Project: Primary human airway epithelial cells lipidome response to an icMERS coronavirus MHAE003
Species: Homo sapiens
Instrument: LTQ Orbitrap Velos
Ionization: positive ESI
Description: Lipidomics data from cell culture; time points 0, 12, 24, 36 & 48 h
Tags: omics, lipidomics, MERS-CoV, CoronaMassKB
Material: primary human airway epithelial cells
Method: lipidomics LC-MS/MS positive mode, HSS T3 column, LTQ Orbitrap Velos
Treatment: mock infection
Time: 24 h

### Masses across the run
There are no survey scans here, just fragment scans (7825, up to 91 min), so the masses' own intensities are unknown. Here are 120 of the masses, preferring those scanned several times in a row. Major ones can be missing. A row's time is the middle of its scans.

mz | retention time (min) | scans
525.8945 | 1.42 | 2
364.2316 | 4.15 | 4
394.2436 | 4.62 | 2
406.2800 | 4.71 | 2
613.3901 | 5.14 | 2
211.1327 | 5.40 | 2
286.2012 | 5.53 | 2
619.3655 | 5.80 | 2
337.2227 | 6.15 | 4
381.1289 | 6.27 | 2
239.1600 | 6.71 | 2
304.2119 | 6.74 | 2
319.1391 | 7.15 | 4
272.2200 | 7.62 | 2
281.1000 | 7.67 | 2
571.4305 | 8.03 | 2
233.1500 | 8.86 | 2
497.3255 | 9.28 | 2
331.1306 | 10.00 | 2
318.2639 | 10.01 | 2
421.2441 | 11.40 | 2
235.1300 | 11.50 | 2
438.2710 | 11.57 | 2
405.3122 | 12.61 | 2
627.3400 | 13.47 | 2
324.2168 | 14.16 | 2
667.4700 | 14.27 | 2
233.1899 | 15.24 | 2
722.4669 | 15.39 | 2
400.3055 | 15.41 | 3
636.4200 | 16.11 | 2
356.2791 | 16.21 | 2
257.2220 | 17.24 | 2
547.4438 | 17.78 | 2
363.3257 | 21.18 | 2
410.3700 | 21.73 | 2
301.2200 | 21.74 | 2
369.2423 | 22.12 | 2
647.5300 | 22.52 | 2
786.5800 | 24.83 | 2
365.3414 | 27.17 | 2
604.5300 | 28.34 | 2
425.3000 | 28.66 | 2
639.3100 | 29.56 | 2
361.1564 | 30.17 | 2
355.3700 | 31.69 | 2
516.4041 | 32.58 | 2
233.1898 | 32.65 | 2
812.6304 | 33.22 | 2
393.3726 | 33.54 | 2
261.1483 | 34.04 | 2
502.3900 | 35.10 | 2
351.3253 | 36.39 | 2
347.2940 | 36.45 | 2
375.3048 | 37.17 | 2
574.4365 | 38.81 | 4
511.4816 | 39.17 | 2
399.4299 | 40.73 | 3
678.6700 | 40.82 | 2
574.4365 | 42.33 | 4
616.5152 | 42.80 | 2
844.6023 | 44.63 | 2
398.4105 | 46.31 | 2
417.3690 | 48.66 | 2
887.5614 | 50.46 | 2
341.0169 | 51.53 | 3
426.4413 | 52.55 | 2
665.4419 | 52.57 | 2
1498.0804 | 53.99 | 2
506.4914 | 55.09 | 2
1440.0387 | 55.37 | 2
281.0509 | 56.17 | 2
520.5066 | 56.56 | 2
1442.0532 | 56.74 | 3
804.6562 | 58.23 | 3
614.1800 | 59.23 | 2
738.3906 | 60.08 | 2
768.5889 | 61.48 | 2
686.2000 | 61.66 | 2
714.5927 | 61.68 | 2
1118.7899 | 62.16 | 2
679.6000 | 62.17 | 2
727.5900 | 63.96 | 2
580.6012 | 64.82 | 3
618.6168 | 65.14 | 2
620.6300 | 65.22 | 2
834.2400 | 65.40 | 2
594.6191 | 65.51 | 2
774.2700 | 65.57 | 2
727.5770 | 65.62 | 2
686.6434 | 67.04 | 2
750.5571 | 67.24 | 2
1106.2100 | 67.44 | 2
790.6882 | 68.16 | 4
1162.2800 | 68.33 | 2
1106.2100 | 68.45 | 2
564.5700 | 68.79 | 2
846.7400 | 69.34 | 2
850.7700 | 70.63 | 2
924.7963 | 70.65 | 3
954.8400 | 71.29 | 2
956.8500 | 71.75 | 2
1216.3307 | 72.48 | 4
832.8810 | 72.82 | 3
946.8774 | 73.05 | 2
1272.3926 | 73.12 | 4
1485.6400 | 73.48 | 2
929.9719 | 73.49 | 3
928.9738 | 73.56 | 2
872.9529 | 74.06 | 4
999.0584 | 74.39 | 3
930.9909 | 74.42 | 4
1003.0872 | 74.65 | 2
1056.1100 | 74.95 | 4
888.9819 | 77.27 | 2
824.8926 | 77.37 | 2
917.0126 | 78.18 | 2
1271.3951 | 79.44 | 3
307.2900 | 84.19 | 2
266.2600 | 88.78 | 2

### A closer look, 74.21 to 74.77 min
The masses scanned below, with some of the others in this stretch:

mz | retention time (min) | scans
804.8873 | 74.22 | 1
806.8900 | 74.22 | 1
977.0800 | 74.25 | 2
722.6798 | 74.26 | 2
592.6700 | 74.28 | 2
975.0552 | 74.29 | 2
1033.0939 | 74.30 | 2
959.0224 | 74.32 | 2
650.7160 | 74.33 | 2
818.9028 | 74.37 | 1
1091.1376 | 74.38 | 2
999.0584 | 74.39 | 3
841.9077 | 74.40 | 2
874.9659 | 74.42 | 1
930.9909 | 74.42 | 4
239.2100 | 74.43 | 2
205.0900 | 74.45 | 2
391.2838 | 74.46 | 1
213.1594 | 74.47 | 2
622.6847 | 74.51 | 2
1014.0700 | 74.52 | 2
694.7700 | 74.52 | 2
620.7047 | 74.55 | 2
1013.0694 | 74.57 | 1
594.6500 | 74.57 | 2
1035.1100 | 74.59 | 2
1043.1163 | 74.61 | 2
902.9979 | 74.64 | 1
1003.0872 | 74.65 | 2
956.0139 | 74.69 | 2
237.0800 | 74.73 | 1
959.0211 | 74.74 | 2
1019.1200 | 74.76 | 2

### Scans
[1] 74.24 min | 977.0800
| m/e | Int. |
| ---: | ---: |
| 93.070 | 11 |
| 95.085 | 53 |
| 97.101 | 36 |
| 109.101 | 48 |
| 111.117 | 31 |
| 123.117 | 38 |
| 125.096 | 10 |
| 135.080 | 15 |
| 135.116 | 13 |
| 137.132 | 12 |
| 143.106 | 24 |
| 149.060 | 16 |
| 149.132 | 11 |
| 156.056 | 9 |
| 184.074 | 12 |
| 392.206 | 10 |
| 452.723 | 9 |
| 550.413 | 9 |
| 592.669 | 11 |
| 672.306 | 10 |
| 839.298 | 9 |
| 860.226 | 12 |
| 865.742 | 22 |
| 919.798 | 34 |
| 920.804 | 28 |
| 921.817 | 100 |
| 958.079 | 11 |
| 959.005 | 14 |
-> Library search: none. No formula scored well. Fragments with one fitting formula: 149.132 C11H17+, 137.132 C10H17+, 123.117 C9H15+, 111.117 C8H15+, 109.101 C8H13+, 97.101 C7H13+, 95.085 C7H11+, 93.070 C7H9+.

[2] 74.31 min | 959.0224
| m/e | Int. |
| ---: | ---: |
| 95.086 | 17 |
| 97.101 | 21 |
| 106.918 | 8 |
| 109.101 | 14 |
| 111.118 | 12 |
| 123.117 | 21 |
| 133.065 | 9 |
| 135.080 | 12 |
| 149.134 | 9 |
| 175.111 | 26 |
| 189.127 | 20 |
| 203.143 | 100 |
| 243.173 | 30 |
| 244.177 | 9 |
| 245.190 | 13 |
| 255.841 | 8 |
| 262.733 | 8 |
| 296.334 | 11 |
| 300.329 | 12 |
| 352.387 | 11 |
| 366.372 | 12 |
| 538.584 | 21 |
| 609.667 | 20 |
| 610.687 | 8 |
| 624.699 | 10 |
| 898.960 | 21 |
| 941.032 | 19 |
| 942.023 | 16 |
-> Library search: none. No formula scored well. Fragments with one fitting formula: 123.117 C9H15+, 111.118 C8H15+, 109.101 C8H13+, 97.101 C7H13+, 95.086 C7H11+.

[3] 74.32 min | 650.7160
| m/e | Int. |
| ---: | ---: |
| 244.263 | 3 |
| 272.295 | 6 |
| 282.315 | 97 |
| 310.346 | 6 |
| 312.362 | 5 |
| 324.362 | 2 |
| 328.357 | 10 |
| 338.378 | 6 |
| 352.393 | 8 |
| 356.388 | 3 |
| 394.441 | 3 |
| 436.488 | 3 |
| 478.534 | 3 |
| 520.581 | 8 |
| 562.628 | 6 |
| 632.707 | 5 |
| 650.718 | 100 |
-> Ion C44H92NO+, likely [M+H]+ of C44H91NO; structure open.
Fragment ions:
- 272.295: C17H38NO+
- 282.315: C19H40N+
- 310.346: C21H44N+
- 312.362: C21H46N+
- 328.357: C21H46NO+
- 338.378: C23H48N+
- 352.393: C24H50N+
- 520.581: C36H74N+ (C8H18O lost)
- 562.628: C39H80N+ (C5H12O lost)
- 632.707: C44H90N+ (H2O lost)
- 650.718: precursor

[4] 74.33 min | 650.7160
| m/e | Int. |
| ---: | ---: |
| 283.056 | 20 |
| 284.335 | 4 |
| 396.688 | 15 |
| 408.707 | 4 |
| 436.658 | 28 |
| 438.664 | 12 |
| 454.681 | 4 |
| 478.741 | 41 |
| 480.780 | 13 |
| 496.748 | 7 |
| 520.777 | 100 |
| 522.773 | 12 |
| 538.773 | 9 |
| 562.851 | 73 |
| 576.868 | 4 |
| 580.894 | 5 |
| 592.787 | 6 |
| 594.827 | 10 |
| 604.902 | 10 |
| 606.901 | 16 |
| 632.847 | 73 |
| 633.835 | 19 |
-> The ion is C44H92NO+. This scan alone may not settle the call.

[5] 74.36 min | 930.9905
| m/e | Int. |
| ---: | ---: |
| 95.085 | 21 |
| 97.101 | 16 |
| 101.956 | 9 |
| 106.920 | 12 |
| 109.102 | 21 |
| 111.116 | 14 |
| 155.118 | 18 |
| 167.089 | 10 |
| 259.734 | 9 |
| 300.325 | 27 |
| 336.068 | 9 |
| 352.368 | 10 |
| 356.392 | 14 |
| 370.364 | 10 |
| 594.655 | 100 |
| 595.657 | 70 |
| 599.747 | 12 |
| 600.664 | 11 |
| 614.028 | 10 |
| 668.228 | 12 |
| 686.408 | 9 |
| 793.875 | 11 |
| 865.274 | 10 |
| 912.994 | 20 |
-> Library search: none. No formula scored well. Fragments with one fitting formula: 111.116 C8H15+, 109.102 C8H13+, 97.101 C7H13+, 95.085 C7H11+.

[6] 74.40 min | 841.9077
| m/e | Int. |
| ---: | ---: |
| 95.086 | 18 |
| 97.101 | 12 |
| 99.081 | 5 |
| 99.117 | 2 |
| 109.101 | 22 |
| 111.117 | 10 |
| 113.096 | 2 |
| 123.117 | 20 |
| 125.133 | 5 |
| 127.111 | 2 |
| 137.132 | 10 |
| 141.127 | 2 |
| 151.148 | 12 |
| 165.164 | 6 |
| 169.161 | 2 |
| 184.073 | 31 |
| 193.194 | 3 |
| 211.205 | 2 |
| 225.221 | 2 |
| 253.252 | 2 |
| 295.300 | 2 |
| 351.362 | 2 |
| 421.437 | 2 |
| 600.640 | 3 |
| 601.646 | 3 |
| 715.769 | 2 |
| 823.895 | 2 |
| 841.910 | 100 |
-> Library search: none. No formula scored well. Fragments with one fitting formula: 165.164 C12H21+, 151.148 C11H19+, 137.132 C10H17+, 125.133 C9H17+, 123.117 C9H15+, 111.117 C8H15+, 109.101 C8H13+, 99.117 C7H15+, 97.101 C7H13+, 95.086 C7H11+.

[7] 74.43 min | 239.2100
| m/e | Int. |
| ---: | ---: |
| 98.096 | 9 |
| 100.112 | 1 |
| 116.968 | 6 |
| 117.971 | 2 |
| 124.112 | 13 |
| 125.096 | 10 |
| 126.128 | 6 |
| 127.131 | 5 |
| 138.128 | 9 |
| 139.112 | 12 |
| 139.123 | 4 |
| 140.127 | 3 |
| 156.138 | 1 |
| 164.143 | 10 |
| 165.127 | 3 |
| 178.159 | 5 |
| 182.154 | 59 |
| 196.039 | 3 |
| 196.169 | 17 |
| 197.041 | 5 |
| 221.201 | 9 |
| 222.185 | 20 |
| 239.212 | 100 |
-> Ion C14H27N2O+, likely [M+H]+ of C14H26N2O; structure open.
Fragment ions:
- 98.096: C6H12N+ (C8H15NO lost)
- 124.112: C8H14N+ (C6H13NO lost)
- 125.096: C8H13O+ (C6H14N2 lost)
- 126.128: C8H16N+ (C6H11NO lost)
- 138.128: C9H16N+ (C5H11NO lost)
- 139.112: C9H15O+ (C5H12N2 lost)
- 139.123: C8H15N2+ (C6H12O lost)
- 164.143: C11H18N+ (C3H9NO lost)
- 165.127: C11H17O+ (C3H10N2 lost)
- 178.159: C12H20N+ (C2H7NO lost)
- 182.154: C11H20NO+ (C3H7N lost)
- 196.169: C12H22NO+ (C2H5N lost)
- 221.201: C14H25N2+ (H2O lost)
- 222.185: C14H24NO+ (NH3 lost)
- 239.212: precursor

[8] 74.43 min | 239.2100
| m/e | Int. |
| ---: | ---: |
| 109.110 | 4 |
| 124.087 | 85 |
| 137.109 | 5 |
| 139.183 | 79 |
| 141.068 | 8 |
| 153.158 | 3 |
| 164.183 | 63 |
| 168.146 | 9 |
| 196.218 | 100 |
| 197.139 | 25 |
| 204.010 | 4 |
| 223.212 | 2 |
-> The ion is C14H27N2O+. This scan alone may not settle the call. Some main peaks are unassigned, so the spectrum may be mixed.

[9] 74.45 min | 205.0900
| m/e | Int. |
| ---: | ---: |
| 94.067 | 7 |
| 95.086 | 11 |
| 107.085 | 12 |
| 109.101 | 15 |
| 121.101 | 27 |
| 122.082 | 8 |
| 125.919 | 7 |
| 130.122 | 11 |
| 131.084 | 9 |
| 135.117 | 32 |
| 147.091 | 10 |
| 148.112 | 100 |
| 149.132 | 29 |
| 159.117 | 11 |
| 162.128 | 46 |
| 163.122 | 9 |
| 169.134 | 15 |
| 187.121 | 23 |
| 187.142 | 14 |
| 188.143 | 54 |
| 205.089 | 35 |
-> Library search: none. No formula scored well. Fragments with one fitting formula: 109.101 C8H13+, 95.086 C7H11+.

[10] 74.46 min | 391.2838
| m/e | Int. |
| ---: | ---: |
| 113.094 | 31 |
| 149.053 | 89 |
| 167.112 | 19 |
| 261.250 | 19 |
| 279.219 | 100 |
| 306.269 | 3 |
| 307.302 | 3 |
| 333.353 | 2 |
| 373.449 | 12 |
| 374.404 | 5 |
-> Tentative composition C24H39O4+. This scan alone may not settle the call. Some main peaks are unassigned, so the spectrum may be mixed.

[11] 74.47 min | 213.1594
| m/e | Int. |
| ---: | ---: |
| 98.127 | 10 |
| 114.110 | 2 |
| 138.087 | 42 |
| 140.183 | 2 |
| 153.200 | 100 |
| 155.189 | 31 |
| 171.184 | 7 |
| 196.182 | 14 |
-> The ion is C11H21N2O2+. This scan alone may not settle the call. Some main peaks are unassigned, so the spectrum may be mixed.

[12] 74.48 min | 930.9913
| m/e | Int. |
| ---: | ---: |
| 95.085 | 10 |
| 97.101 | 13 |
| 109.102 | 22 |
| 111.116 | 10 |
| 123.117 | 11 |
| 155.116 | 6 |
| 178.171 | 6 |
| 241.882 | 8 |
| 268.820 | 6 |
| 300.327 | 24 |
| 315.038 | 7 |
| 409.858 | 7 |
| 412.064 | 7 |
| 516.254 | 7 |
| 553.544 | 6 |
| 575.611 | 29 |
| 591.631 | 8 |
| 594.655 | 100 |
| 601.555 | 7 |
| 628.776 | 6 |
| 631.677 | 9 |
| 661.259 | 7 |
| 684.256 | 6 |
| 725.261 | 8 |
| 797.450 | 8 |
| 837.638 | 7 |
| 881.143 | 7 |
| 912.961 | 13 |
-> Tentative composition C63H128NO2+.
Fragment ions:
- 95.085: C7H11+
- 97.101: C7H13+
- 109.102: C8H13+
- 111.116: C8H15+
- 123.117: C9H15+
- 300.327: C19H42NO+
- 575.611: C40H79O+
- 594.655: C40H84NO+
- 631.677: C44H87O+

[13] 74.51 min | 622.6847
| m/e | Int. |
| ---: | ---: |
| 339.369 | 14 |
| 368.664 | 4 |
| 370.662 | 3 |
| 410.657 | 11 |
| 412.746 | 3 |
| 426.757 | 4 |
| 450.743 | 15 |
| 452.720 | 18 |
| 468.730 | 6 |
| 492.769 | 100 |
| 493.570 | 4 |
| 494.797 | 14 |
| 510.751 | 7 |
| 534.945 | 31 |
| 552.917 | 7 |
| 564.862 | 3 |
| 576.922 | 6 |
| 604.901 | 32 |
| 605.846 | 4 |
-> The ion is C42H88NO+. This scan alone may not settle the call.

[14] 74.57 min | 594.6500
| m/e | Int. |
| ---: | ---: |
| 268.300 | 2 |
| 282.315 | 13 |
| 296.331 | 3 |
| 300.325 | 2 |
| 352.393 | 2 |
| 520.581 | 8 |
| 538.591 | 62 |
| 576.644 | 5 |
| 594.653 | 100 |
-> Tentative composition C40H84NO+. Class: Organonitrogen compounds.
Fragment ions:
- 282.315: C19H40N+
- 296.331: C20H42N+
- 520.581: C36H74N+ (C4H10O lost)
- 538.591: C36H76NO+ (C4H8 lost)
- 576.644: C40H82N+ (H2O lost)
- 594.653: precursor
Chance of each structure for C40H83NO [M+H]+:
- CCCCCCCCCCCCCCCCCC[N+]([O-])(CCCCCCCCCCCCCCCCCC)C(C)(C)C (in silico) 0.05
- N-butyl-N-octadecyloctadecan-1-amine oxide, CCCCCCCCCCCCCCCCCC[N+]([O-])(CCCC)CCCCCCCCCCCCCCCCCC 0.05
- none of these 0.90

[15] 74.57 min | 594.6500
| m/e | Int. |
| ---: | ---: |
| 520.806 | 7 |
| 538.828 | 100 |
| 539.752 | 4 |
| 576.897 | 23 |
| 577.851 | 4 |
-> Tentative composition C40H84NO+. This scan alone may not settle the call.

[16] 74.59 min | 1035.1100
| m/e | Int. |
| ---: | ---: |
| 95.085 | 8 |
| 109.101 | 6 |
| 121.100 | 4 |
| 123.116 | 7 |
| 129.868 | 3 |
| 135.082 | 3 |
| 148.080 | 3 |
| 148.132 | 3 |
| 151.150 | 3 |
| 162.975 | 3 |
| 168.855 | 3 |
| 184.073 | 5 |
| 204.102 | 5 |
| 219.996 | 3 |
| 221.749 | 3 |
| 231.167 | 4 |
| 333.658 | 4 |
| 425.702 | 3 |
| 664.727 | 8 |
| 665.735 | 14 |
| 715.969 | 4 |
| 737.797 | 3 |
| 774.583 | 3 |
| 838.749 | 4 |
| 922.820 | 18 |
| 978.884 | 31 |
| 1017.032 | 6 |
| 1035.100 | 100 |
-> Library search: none. No formula scored well. Fragments with one fitting formula: 148.132 C7H18NO2+, 123.116 C9H15+, 109.101 C8H13+, 95.085 C7H11+.

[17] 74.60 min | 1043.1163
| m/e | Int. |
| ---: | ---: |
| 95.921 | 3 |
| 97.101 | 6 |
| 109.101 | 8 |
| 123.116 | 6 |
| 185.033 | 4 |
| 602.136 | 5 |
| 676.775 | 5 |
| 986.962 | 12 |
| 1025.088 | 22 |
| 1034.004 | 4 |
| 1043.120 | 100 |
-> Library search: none. No formula scored well. Fragments with one fitting formula: 109.101 C8H13+, 97.101 C7H13+.

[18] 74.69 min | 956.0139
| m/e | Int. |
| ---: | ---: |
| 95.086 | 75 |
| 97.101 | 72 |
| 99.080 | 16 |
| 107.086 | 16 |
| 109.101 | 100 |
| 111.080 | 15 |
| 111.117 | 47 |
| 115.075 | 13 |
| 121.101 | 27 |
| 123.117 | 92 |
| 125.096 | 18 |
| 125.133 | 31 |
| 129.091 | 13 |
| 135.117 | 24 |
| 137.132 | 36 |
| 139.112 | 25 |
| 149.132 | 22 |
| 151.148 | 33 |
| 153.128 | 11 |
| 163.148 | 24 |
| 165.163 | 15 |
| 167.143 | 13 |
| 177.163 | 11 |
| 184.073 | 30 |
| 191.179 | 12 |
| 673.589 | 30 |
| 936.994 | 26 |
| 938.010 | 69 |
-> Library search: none. No formula scored well. Neutral losses: H2O to 938.010. Fragments with one fitting formula: 163.148 C12H19+, 153.128 C10H17O+, 151.148 C11H19+, 149.132 C11H17+, 137.132 C10H17+, 135.117 C10H15+, 125.133 C9H17+, 123.117 C9H15+, 121.101 C9H13+, 111.117 C8H15+, 109.101 C8H13+, 107.086 C8H11+, 97.101 C7H13+, 95.086 C7H11+.

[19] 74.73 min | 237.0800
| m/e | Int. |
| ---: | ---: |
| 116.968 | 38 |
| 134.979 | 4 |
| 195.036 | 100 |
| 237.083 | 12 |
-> Reads as inorganic or metal-containing ion.

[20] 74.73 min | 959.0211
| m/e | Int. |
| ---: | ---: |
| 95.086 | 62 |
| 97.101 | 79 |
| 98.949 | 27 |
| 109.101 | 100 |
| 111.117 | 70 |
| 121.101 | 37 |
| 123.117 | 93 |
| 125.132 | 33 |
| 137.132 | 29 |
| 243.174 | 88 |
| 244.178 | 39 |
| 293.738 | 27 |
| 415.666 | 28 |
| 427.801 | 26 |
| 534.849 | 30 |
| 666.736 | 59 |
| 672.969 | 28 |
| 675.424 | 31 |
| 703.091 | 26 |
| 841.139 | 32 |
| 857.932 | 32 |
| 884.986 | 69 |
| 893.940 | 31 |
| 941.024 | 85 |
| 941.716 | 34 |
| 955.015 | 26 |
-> Tentative composition C65H132NO2+.

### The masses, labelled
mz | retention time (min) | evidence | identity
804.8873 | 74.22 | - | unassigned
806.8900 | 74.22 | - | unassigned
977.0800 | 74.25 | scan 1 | unassigned
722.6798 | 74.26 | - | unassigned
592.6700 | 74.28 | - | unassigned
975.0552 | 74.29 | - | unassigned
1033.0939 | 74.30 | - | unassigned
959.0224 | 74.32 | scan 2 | unassigned
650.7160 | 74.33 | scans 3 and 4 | probably C44H91NO [M+H]+
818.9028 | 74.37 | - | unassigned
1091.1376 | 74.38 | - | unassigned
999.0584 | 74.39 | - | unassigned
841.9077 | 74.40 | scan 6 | unassigned
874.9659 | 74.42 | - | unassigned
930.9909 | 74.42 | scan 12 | tentatively C63H128NO2+
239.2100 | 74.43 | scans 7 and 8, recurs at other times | probably C14H26N2O [M+H]+ (perhaps background, or a peak's tail)
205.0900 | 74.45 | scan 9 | unassigned
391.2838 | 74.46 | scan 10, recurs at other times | tentatively C24H39O4+ (the spectrum may be mixed) (perhaps background, or a peak's tail)
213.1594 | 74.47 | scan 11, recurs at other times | probably C11H21N2O2+ (the spectrum may be mixed) (perhaps background, or a peak's tail)
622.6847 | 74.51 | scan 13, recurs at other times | probably C42H88NO+ (perhaps background, or a peak's tail)
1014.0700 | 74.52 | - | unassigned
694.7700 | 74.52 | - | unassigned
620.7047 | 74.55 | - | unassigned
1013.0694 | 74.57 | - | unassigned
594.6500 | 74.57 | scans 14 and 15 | tentatively C40H84NO+
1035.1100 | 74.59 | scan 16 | unassigned
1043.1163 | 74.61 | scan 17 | unassigned
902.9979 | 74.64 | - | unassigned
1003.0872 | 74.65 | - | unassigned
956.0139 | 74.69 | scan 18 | unassigned
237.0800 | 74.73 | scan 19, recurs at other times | probably an inorganic or metal-containing ion (perhaps background, or a peak's tail)
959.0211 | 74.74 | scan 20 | tentatively C65H132NO2+
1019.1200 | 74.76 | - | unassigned